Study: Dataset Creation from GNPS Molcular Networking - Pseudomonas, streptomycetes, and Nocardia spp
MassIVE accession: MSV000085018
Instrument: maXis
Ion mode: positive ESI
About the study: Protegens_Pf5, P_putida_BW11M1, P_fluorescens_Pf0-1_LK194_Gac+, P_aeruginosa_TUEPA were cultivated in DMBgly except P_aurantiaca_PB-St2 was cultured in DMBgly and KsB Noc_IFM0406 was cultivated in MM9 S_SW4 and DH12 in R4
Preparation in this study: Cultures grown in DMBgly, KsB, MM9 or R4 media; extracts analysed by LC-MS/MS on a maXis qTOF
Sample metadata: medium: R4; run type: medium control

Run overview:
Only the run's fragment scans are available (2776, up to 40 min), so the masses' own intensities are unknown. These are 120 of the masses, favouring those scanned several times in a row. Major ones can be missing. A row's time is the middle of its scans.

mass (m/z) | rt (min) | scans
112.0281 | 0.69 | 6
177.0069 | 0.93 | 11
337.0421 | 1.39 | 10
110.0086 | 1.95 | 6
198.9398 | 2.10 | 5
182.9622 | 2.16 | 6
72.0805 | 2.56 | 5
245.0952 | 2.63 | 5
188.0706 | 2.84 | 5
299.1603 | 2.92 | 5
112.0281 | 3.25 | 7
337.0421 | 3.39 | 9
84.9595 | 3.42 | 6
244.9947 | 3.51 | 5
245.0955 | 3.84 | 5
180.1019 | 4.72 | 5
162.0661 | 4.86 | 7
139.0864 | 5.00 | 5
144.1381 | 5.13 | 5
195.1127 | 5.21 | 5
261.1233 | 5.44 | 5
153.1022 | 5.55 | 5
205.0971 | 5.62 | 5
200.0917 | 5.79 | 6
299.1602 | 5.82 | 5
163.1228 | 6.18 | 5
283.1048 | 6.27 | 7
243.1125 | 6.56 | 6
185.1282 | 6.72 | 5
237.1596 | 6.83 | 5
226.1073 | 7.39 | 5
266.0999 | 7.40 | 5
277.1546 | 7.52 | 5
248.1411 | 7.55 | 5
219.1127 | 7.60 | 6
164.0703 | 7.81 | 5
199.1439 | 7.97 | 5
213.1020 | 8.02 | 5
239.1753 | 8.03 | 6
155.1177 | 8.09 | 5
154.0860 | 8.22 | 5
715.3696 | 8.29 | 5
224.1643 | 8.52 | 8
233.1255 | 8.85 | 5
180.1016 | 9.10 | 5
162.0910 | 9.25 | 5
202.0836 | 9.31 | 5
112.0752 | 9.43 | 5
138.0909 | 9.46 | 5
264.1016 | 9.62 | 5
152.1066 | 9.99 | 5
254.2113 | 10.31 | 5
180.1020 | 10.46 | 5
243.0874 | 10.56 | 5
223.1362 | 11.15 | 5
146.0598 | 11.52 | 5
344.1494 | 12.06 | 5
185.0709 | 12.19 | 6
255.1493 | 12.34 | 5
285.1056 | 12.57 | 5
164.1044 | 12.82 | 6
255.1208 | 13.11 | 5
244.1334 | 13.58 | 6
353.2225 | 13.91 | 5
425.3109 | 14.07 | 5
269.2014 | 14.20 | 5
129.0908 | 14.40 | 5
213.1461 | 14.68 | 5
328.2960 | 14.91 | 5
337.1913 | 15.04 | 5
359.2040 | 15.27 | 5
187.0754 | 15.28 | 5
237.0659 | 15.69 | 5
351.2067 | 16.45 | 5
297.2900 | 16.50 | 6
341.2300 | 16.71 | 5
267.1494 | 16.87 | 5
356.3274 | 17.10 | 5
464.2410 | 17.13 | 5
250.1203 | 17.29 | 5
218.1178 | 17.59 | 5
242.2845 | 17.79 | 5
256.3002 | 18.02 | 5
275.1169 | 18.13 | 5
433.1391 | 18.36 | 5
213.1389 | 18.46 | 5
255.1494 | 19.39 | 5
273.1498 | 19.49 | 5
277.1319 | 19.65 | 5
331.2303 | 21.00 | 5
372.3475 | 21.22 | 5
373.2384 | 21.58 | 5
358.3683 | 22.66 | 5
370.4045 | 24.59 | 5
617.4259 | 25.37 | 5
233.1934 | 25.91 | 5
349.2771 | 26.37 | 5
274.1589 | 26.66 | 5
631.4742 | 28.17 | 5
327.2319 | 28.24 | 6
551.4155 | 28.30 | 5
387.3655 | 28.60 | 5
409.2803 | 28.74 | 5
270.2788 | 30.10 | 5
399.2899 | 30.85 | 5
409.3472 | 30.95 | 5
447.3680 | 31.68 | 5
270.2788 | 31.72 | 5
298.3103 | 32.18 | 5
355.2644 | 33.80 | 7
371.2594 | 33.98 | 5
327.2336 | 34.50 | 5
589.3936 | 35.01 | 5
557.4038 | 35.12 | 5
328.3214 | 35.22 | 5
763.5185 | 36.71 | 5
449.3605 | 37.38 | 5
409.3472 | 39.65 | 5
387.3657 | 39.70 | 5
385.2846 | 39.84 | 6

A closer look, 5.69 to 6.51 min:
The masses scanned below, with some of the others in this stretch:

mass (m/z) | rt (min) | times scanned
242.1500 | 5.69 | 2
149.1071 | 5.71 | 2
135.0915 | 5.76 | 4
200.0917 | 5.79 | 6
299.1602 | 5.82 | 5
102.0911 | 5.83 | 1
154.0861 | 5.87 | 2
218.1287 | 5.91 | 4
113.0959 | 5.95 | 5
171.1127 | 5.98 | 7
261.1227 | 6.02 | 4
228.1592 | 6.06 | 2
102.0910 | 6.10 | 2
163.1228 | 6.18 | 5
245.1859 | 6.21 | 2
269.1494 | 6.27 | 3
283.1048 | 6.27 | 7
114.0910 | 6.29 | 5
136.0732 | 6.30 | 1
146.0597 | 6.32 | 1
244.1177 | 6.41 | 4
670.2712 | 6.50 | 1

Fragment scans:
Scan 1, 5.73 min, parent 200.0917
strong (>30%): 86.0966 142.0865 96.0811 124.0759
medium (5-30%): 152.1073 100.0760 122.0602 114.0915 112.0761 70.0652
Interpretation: Ion formula C9H14NO4+; adduct and structure open. (p = 0.94).
Assigned peaks:
  142.0865 C7H12NO2+ (C2H2O2 lost)
  124.0759 C7H10NO+ (C2H4O3 lost)
  122.0602 C7H8NO+ (C2H6O3 lost)
  114.0915 C6H12NO+ (C3H2O3 lost)
  112.0761 C6H10NO+ (C3H4O3 lost)
  100.0760 C5H10NO+
  96.0811 C6H10N+
  86.0966 C5H12N+
  70.0652 C4H8N+

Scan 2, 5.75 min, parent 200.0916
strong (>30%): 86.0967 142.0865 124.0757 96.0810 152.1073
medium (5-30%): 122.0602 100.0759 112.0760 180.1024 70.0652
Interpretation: Ion formula C9H14NO4+; adduct and structure open. (p = 0.94).
Assigned peaks:
  142.0865 C7H12NO2+ (C2H2O2 lost)
  124.0757 C7H10NO+ (C2H4O3 lost)
  122.0602 C7H8NO+ (C2H6O3 lost)
  112.0760 C6H10NO+ (C3H4O3 lost)
  100.0759 C5H10NO+
  96.0810 C6H10N+
  86.0967 C5H12N+
  70.0652 C4H8N+

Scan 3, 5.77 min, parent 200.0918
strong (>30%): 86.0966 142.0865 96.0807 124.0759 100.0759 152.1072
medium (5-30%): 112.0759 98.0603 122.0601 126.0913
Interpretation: Ion formula C9H14NO4+; adduct and structure open. (p = 0.94).
Assigned peaks:
  142.0865 C7H12NO2+ (C2H2O2 lost)
  126.0913 C7H12NO+ (C2H2O3 lost)
  124.0759 C7H10NO+ (C2H4O3 lost)
  122.0601 C7H8NO+ (C2H6O3 lost)
  112.0759 C6H10NO+ (C3H4O3 lost)
  100.0759 C5H10NO+
  98.0603 C5H8NO+
  96.0807 C6H10N+
  86.0966 C5H12N+

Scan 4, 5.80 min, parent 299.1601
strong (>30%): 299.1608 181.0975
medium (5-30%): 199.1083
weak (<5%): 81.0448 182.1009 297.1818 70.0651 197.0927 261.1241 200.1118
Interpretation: Ion formula probably C14H23N2O5+. (p = 0.51).
Assigned peaks:
  299.1608 C14H23N2O5+ precursor
  199.1083 C9H15N2O3+
  197.0927 C9H13N2O3+
  181.0975 C9H13N2O2+
  81.0448 C4H5N2+
  70.0651 C4H8N+

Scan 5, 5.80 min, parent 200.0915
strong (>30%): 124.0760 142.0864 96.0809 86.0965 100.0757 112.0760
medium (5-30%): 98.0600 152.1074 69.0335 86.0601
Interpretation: Ion formula C9H14NO4+; adduct and structure open. (p = 0.94).
Assigned peaks:
  142.0864 C7H12NO2+ (C2H2O2 lost)
  124.0760 C7H10NO+ (C2H4O3 lost)
  112.0760 C6H10NO+ (C3H4O3 lost)
  100.0757 C5H10NO+
  98.0600 C5H8NO+
  96.0809 C6H10N+
  86.0965 C5H12N+
  86.0601 C4H8NO+
  69.0335 C4H5O+

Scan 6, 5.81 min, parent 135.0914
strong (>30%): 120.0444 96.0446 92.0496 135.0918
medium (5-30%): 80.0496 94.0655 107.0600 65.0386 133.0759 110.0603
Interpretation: C8H11N2+; most likely C8H10N2 as [M+H]+. No structure assigned.

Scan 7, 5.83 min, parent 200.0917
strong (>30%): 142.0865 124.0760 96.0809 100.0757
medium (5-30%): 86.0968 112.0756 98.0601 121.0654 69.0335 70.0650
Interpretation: Ion formula C9H14NO4+; adduct and structure open. (p = 0.94).
Assigned peaks:
  142.0865 C7H12NO2+ (C2H2O2 lost)
  124.0760 C7H10NO+ (C2H4O3 lost)
  121.0654 C8H9O+ (CH5NO3 lost)
  112.0756 C6H10NO+ (C3H4O3 lost)
  100.0757 C5H10NO+
  98.0601 C5H8NO+
  96.0809 C6H10N+
  86.0968 C5H12N+
  70.0650 C4H8N+
  69.0335 C4H5O+

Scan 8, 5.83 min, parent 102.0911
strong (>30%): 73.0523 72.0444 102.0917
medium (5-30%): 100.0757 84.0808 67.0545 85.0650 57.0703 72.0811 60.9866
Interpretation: Ion formula C5H12NO+; adduct and structure open. (p = 1.00).
Assigned peaks:
  102.0917 C5H12NO+ precursor
  85.0650 C5H9O+ (NH3 lost)
  84.0808 C5H10N+ (H2O lost)
  72.0811 C4H10N+ (CH2O lost)
  72.0444 C3H6NO+ (C2H6 lost)
  67.0545 C5H7+ (H2O + NH3 lost)
  57.0703 C4H9+ (CH3NO lost)

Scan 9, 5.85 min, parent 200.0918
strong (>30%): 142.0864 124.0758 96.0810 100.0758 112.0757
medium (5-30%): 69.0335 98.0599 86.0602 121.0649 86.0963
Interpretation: Ion formula C9H14NO4+; adduct and structure open. (p = 0.94).
Assigned peaks:
  142.0864 C7H12NO2+ (C2H2O2 lost)
  124.0758 C7H10NO+ (C2H4O3 lost)
  121.0649 C8H9O+ (CH5NO3 lost)
  112.0757 C6H10NO+ (C3H4O3 lost)
  100.0758 C5H10NO+
  98.0599 C5H8NO+
  96.0810 C6H10N+
  86.0963 C5H12N+
  86.0602 C4H8NO+
  69.0335 C4H5O+

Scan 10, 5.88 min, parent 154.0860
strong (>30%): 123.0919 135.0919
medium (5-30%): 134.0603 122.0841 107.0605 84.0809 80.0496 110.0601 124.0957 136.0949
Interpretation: Ion formula probably C8H12NO2+. Some main peaks are unassigned, so the spectrum may be mixed.

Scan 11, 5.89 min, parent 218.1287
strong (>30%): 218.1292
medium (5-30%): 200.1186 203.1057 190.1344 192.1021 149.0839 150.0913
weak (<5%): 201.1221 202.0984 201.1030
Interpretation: C12H16N3O+; most likely C12H15N3O as [M+H]+. No structure assigned. (p = 0.85).
Assigned peaks:
  218.1292 C12H16N3O+ precursor
  203.1057 C11H13N3O+•
  202.0984 C11H12N3O+ (CH4 lost)
  201.1030 C12H13N2O+ (NH3 lost)
  200.1186 C12H14N3+ (H2O lost)
  190.1344 C11H16N3+ (CO lost)
  150.0913 C9H12NO+ (C3H4N2 lost)
  149.0839 C9H11NO+•

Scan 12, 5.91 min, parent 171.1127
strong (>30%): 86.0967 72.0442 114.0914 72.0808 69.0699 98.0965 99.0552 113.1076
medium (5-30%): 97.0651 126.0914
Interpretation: C8H15N2O2+; most likely C8H14N2O2 as [M+H]+. No structure assigned. (p = 0.95). Likely class: Carboxylic acids and derivatives.
Assigned peaks:
  126.0914 C7H12NO+ (CH3NO lost)
  114.0914 C6H12NO+ (C2H3NO lost)
  113.1076 C6H13N2+ (C2H2O2 lost)
  99.0552 C4H7N2O+ (C4H8O lost)
  98.0965 C6H12N+ (C2H3NO2 lost)
  97.0651 C6H9O+ (C2H6N2O lost)
  86.0967 C5H12N+ (C3H3NO2 lost)
  72.0808 C4H10N+ (C4H5NO2 lost)
  72.0442 C3H6NO+ (C5H9NO lost)
  69.0699 C5H9+

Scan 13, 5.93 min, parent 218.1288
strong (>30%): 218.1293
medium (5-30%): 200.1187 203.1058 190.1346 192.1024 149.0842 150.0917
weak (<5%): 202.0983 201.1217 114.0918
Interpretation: C12H16N3O+; most likely C12H15N3O as [M+H]+. No structure assigned. (p = 0.85).
Assigned peaks:
  218.1293 C12H16N3O+ precursor
  203.1058 C11H13N3O+•
  202.0983 C11H12N3O+ (CH4 lost)
  200.1187 C12H14N3+ (H2O lost)
  190.1346 C11H16N3+ (CO lost)
  150.0917 C9H12NO+ (C3H4N2 lost)
  149.0842 C9H11NO+•
  114.0918 C6H12NO+

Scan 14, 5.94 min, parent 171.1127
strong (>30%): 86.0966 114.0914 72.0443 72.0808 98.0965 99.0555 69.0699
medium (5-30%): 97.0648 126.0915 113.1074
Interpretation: C8H15N2O2+; most likely C8H14N2O2 as [M+H]+. No structure assigned. (p = 0.94). Likely class: Carboxylic acids and derivatives.
Assigned peaks:
  126.0915 C7H12NO+ (CH3NO lost)
  114.0914 C6H12NO+ (C2H3NO lost)
  113.1074 C6H13N2+ (C2H2O2 lost)
  99.0555 C4H7N2O+ (C4H8O lost)
  98.0965 C6H12N+ (C2H3NO2 lost)
  97.0648 C6H9O+ (C2H6N2O lost)
  86.0966 C5H12N+ (C3H3NO2 lost)
  72.0808 C4H10N+ (C4H5NO2 lost)
  72.0443 C3H6NO+ (C5H9NO lost)
  69.0699 C5H9+

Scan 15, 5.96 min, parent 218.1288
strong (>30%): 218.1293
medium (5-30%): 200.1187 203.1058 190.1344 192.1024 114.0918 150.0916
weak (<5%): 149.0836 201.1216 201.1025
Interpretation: C12H16N3O+; most likely C12H15N3O as [M+H]+. No structure assigned. (p = 0.85).
Assigned peaks:
  218.1293 C12H16N3O+ precursor
  203.1058 C11H13N3O+•
  201.1025 C12H13N2O+ (NH3 lost)
  200.1187 C12H14N3+ (H2O lost)
  190.1344 C11H16N3+ (CO lost)
  150.0916 C9H12NO+ (C3H4N2 lost)
  149.0836 C9H11NO+•
  114.0918 C6H12NO+

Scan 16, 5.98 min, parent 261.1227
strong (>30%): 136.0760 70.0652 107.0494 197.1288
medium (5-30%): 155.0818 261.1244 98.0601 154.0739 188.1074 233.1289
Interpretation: C14H16N2O3, [M+H]+: cyclo(tyrosyl-prolyl) or an isomer (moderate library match). O=C1NC(Cc2ccc(O)cc2)C(=O)N2CCCC12.
Assigned peaks:
  261.1244 C14H17N2O3+ precursor
  233.1289 C13H17N2O2+ (CO lost)
  188.1074 C12H14NO+ (C2H3NO2 lost)
  155.0818 C7H11N2O2+
  154.0739 C7H10N2O2+•
  136.0760 C8H10NO+
  107.0494 C7H7O+
  98.0601 C5H8NO+
  70.0652 C4H8N+

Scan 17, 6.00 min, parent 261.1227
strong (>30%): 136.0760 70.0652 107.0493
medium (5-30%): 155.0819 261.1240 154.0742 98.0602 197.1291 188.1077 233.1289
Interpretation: Neutral formula C14H16N2O3 ([M+H]+); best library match cyclo(tyrosyl-prolyl), SMILES O=C1NC(Cc2ccc(O)cc2)C(=O)N2CCCC12.
Assigned peaks:
  261.1240 C14H17N2O3+ precursor
  233.1289 C13H17N2O2+ (CO lost)
  188.1077 C12H14NO+ (C2H3NO2 lost)
  155.0819 C7H11N2O2+ (piece *C1NC(=O)C2CCCN2C1=O)
  154.0742 C7H10N2O2+•
  136.0760 C8H10NO+ tyrosine immonium
  107.0493 C7H7O+ hydroxybenzyl
  98.0602 C5H8NO+
  70.0652 C4H8N+ pyrrolinium (proline/pyrrolidine immonium)

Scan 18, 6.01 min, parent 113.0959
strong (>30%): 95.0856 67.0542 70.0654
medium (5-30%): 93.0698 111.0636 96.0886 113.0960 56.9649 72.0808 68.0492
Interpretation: Losses from the precursor: H2O to 95.0856, C2H6O to 67.0542. By mass alone: 95.0856 C7H11+, 72.0808 C4H10N+, 70.0654 C4H8N+, 68.0492 C4H6N+, 67.0542 C5H7+.

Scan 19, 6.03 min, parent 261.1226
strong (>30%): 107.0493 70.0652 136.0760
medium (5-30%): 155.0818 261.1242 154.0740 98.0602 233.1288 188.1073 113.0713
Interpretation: C14H16N2O3, seen as [M+H]+. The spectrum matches cyclo(tyrosyl-prolyl), O=C1NC(Cc2ccc(O)cc2)C(=O)N2CCCC12 (MSI level 2).
Assigned peaks:
  261.1242 C14H17N2O3+ precursor
  233.1288 C13H17N2O2+ (CO lost)
  188.1073 C12H14NO+ (C2H3NO2 lost)
  155.0818 C7H11N2O2+ (piece *C1NC(=O)C2CCCN2C1=O)
  154.0740 C7H10N2O2+•
  136.0760 C8H10NO+ tyrosine immonium
  113.0713 C5H9N2O+
  107.0493 C7H7O+ hydroxybenzyl
  98.0602 C5H8NO+
  70.0652 C4H8N+ pyrrolinium (proline/pyrrolidine immonium)

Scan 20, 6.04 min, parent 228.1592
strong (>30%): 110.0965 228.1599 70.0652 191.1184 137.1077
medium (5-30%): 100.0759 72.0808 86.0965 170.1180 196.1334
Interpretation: Ion formula C12H22NO3+; adduct and structure open. (p = 0.93).
Assigned peaks:
  228.1599 C12H22NO3+ precursor
  196.1334 C11H18NO2+ (CH4O lost)
  170.1180 C9H16NO2+ (C3H6O lost)
  110.0965 C7H12N+
  100.0759 C5H10NO+
  86.0965 C5H12N+
  72.0808 C4H10N+
  70.0652 C4H8N+

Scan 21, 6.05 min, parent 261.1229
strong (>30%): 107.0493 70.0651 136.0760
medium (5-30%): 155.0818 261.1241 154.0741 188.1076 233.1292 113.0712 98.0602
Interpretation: Putatively cyclo(tyrosyl-prolyl) (C14H16N2O3, [M+H]+): O=C1NC(Cc2ccc(O)cc2)C(=O)N2CCCC12. (Carboxylic acids and derivatives).
Assigned peaks:
  261.1241 C14H17N2O3+ precursor
  233.1292 C13H17N2O2+ (CO lost)
  188.1076 C12H14NO+ (C2H3NO2 lost)
  155.0818 C7H11N2O2+ (piece *C1NC(=O)C2CCCN2C1=O)
  154.0741 C7H10N2O2+•
  136.0760 C8H10NO+ tyrosine immonium
  113.0712 C5H9N2O+
  107.0493 C7H7O+ hydroxybenzyl
  98.0602 C5H8NO+
  70.0651 C4H8N+ pyrrolinium (proline/pyrrolidine immonium)

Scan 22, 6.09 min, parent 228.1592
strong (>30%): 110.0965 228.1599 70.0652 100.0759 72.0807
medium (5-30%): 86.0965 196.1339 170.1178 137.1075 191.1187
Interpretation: Ion formula C12H22NO3+; adduct and structure open. (p = 0.93).
Assigned peaks:
  228.1599 C12H22NO3+ precursor
  196.1339 C11H18NO2+ (CH4O lost)
  170.1178 C9H16NO2+ (C3H6O lost)
  110.0965 C7H12N+
  100.0759 C5H10NO+
  86.0965 C5H12N+
  72.0807 C4H10N+
  70.0652 C4H8N+

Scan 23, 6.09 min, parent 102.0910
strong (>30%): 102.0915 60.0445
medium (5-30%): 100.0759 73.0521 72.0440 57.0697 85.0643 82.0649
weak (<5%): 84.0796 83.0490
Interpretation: Ion formula C5H12NO+; adduct and structure open. (p = 1.00).
Assigned peaks:
  102.0915 C5H12NO+ precursor
  85.0643 C5H9O+ (NH3 lost)
  72.0440 C3H6NO+ (C2H6 lost)
  60.0445 C2H6NO+ (C3H6 lost)
  57.0697 C4H9+ (CH3NO lost)

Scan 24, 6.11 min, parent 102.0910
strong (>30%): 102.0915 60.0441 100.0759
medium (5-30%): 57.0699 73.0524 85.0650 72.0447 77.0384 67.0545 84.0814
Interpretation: Ion formula C5H12NO+; adduct and structure open. (p = 1.00).
Assigned peaks:
  102.0915 C5H12NO+ precursor
  85.0650 C5H9O+ (NH3 lost)
  84.0814 C5H10N+ (H2O lost)
  72.0447 C3H6NO+ (C2H6 lost)
  67.0545 C5H7+ (H2O + NH3 lost)
  60.0441 C2H6NO+ (C3H6 lost)
  57.0699 C4H9+ (CH3NO lost)

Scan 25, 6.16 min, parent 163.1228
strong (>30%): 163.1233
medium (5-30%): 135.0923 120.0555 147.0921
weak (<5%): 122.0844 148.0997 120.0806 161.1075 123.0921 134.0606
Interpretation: C10H15N2+; most likely C10H14N2 as [M+H]+. No structure assigned. (p = 0.91).
Assigned peaks:
  163.1233 C10H15N2+ precursor
  148.0997 C9H12N2+•
  147.0921 C9H11N2+ (CH4 lost)
  135.0923 C8H11N2+ (C2H4 lost)
  123.0921 C7H11N2+ (C3H4 lost)
  122.0844 C7H10N2+•
  120.0806 C8H10N+ (C2H5N lost)

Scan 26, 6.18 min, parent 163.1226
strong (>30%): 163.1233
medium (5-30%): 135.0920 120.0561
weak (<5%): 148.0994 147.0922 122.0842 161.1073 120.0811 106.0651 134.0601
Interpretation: C10H15N2+; most likely C10H14N2 as [M+H]+. No structure assigned. (p = 0.91).
Assigned peaks:
  163.1233 C10H15N2+ precursor
  148.0994 C9H12N2+•
  147.0922 C9H11N2+ (CH4 lost)
  135.0920 C8H11N2+ (C2H4 lost)
  122.0842 C7H10N2+•
  120.0811 C8H10N+ (C2H5N lost)
  106.0651 C7H8N+ (C3H7N lost)

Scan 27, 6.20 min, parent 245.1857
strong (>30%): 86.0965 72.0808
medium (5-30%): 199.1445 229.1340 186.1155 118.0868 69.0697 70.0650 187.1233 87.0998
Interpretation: C12H25N2O3+; most likely C12H24N2O3 as [M+H]+. No structure assigned. (p = 0.91). Likely class: Carboxylic acids and derivatives.
Assigned peaks:
  199.1445 C10H19N2O2+ (C2H6O lost)
  118.0868 C5H12NO2+
  86.0965 C5H12N+
  72.0808 C4H10N+
  70.0650 C4H8N+
  69.0697 C5H9+
Ranked candidates for C12H24N2O3 [M+H]+:
  14% H-Leu-Ile-OH, CCC(C)C(NC(=O)C(N)CC(C)C)C(=O)O
  3% Leucylleucine, CC(C)CC(N)C(=O)NC(CC(C)C)C(=O)O
  83% not listed

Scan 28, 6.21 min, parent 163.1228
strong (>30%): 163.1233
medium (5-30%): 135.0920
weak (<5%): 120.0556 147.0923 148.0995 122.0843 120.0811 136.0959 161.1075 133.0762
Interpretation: C10H15N2+; most likely C10H14N2 as [M+H]+. No structure assigned. (p = 0.90).
Assigned peaks:
  163.1233 C10H15N2+ precursor
  148.0995 C9H12N2+•
  147.0923 C9H11N2+ (CH4 lost)
  135.0920 C8H11N2+ (C2H4 lost)
  133.0762 C8H9N2+ (C2H6 lost)
  122.0843 C7H10N2+•
  120.0811 C8H10N+ (C2H5N lost)

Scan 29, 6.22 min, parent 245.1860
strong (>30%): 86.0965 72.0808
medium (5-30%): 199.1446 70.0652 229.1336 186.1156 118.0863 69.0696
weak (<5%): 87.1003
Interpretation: C12H25N2O3+; most likely C12H24N2O3 as [M+H]+. No structure assigned. (p = 0.97). Likely class: Carboxylic acids and derivatives.
Assigned peaks:
  199.1446 C10H19N2O2+ (C2H6O lost)
  118.0863 C5H12NO2+
  86.0965 C5H12N+
  72.0808 C4H10N+
  70.0652 C4H8N+
  69.0696 C5H9+

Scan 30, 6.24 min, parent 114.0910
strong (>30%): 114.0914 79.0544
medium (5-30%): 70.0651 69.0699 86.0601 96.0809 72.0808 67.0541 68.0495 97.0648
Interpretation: Ion formula C6H12NO+; adduct and structure open. (p = 1.00).
Assigned peaks:
  114.0914 C6H12NO+ precursor
  97.0648 C6H9O+ (NH3 lost)
  96.0809 C6H10N+ (H2O lost)
  86.0601 C4H8NO+ (C2H4 lost)
  79.0544 C6H7+ (H2O + NH3 lost)
  72.0808 C4H10N+ (C2H2O lost)
  70.0651 C4H8N+ (C2H4O lost)
  69.0699 C5H9+ (CH3NO lost)
  68.0495 C4H6N+ (C2H6O lost)
  67.0541 C5H7+ (CH5NO lost)

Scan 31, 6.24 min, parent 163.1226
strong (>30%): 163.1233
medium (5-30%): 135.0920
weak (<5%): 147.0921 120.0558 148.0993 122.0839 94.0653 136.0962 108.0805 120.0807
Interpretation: C10H15N2+; most likely C10H14N2 as [M+H]+. No structure assigned. (p = 0.90).
Assigned peaks:
  163.1233 C10H15N2+ precursor
  148.0993 C9H12N2+•
  147.0921 C9H11N2+ (CH4 lost)
  135.0920 C8H11N2+ (C2H4 lost)
  122.0839 C7H10N2+•
  120.0807 C8H10N+ (C2H5N lost)
  108.0805 C7H10N+ (C3H5N lost)
  94.0653 C6H8N+ (C4H7N lost)

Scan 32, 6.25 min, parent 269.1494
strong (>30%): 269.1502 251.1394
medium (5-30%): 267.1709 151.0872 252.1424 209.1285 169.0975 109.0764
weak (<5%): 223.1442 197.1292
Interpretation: C13H21N2O4+; most likely C13H20N2O4 as [M+H]+. No structure assigned. (p = 0.79).
Assigned peaks:
  269.1502 C13H21N2O4+ precursor
  251.1394 C13H19N2O3+ (H2O lost)
  223.1442 C12H19N2O2+ (CH2O2 lost)
  209.1285 C11H17N2O2+ (C2H4O2 lost)
  197.1292 C10H17N2O2+ (C3H4O2 lost)
  169.0975 C8H13N2O2+
  151.0872 C8H11N2O+
  109.0764 C6H9N2+

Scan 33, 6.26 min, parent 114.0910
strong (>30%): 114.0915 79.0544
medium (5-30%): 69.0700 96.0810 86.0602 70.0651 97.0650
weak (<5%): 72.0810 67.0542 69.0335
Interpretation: Ion formula C6H12NO+; adduct and structure open. (p = 1.00).
Assigned peaks:
  114.0915 C6H12NO+ precursor
  97.0650 C6H9O+ (NH3 lost)
  96.0810 C6H10N+ (H2O lost)
  86.0602 C4H8NO+ (C2H4 lost)
  79.0544 C6H7+ (H2O + NH3 lost)
  72.0810 C4H10N+ (C2H2O lost)
  70.0651 C4H8N+ (C2H4O lost)
  69.0700 C5H9+ (CH3NO lost)
  69.0335 C4H5O+ (C2H7N lost)
  67.0542 C5H7+ (CH5NO lost)

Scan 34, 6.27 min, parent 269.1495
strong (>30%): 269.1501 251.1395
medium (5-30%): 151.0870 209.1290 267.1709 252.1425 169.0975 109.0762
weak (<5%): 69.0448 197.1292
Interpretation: C13H21N2O4+; most likely C13H20N2O4 as [M+H]+. No structure assigned. (p = 0.80).
Assigned peaks:
  269.1501 C13H21N2O4+ precursor
  251.1395 C13H19N2O3+ (H2O lost)
  209.1290 C11H17N2O2+ (C2H4O2 lost)
  197.1292 C10H17N2O2+ (C3H4O2 lost)
  169.0975 C8H13N2O2+
  151.0870 C8H11N2O+
  109.0762 C6H9N2+
  69.0448 C3H5N2+

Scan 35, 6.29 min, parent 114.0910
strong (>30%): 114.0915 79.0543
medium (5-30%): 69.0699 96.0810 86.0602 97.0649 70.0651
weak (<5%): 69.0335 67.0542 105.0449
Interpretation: Ion formula C6H12NO+; adduct and structure open. (p = 1.00).
Assigned peaks:
  114.0915 C6H12NO+ precursor
  97.0649 C6H9O+ (NH3 lost)
  96.0810 C6H10N+ (H2O lost)
  86.0602 C4H8NO+ (C2H4 lost)
  79.0543 C6H7+ (H2O + NH3 lost)
  70.0651 C4H8N+ (C2H4O lost)
  69.0699 C5H9+ (CH3NO lost)
  69.0335 C4H5O+ (C2H7N lost)
  67.0542 C5H7+ (CH5NO lost)

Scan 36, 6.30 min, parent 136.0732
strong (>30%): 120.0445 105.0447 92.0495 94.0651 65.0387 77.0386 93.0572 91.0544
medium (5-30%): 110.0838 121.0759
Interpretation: Ion formula C6H11NNaO+; adduct and structure open. This ion alone may not settle the call.

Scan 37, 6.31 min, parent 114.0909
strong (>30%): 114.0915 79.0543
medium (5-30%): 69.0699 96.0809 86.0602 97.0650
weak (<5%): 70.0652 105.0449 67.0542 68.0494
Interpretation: Ion formula C6H12NO+; adduct and structure open. (p = 1.00).
Assigned peaks:
  114.0915 C6H12NO+ precursor
  97.0650 C6H9O+ (NH3 lost)
  96.0809 C6H10N+ (H2O lost)
  86.0602 C4H8NO+ (C2H4 lost)
  79.0543 C6H7+ (H2O + NH3 lost)
  70.0652 C4H8N+ (C2H4O lost)
  69.0699 C5H9+ (CH3NO lost)
  68.0494 C4H6N+ (C2H6O lost)
  67.0542 C5H7+ (CH5NO lost)

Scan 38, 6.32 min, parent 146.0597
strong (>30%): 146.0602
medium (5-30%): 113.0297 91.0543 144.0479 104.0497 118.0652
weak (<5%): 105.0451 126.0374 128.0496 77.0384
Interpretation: Ion formula C9H8NO+; adduct and structure open.

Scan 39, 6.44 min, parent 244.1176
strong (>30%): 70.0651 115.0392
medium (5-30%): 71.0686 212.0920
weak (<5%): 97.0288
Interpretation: C11H18NO5+; most likely C11H17NO5 as [M+H]+. No structure assigned. (p = 0.85).
Assigned peaks:
  212.0920 C10H14NO4+ (CH4O lost)
  115.0392 C5H7O3+
  97.0288 C5H5O2+
  70.0651 C4H8N+

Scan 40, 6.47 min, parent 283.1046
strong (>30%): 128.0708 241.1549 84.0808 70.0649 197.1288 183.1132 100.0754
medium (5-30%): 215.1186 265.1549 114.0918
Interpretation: Tentatively 3-(1H-indol-3-yl)-2-(2-oxopropylamino)propanoic acid, CC(=O)CNC(Cc1c[nH]c2ccccc12)C(=O)O or a related isomer (C14H16N2O3, [M+Na]+). This ion alone may not settle the call. (p = 0.51).
Assigned peaks:
  215.1186 C13H15N2O+ (CHNaO2 lost)
  128.0708 C6H10NO2+
  114.0918 C6H12NO+
  100.0754 C5H10NO+
  84.0808 C5H10N+
  70.0649 C4H8N+

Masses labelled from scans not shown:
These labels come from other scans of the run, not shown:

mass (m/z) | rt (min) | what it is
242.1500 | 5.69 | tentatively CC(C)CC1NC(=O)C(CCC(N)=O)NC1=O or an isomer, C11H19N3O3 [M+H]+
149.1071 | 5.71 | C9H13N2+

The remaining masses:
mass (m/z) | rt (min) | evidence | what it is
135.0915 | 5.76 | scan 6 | probably C8H10N2 [M+H]+
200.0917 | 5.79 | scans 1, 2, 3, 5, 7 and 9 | C9H14NO4+
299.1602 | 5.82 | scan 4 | tentatively C14H23N2O5+
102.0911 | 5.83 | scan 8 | C5H12NO+
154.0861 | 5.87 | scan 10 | tentatively C8H12NO2+ (the spectrum may be mixed)
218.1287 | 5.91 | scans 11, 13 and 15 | probably C12H15N3O [M+H]+
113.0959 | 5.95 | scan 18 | not assigned
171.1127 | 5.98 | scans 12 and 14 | probably C8H14N2O2 [M+H]+
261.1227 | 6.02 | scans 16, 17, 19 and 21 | putatively cyclo(tyrosyl-prolyl), C14H16N2O3 [M+H]+
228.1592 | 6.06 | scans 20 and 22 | C12H22NO3+
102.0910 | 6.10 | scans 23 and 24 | C5H12NO+
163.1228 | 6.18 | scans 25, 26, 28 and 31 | probably C10H14N2 [M+H]+
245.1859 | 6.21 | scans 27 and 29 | probably C12H24N2O3 [M+H]+
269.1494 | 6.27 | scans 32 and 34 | probably C13H20N2O4 [M+H]+
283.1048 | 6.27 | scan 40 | tentatively 3-(1H-indol-3-yl)-2-(2-oxopropylamino)propanoic acid or an isomer, C14H16N2O3 [M+Na]+
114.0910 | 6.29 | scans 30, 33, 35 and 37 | C6H12NO+
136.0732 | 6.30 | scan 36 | probably C6H11NNaO+
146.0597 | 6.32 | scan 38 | probably C9H8NO+
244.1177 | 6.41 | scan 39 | probably C11H17NO5 [M+H]+
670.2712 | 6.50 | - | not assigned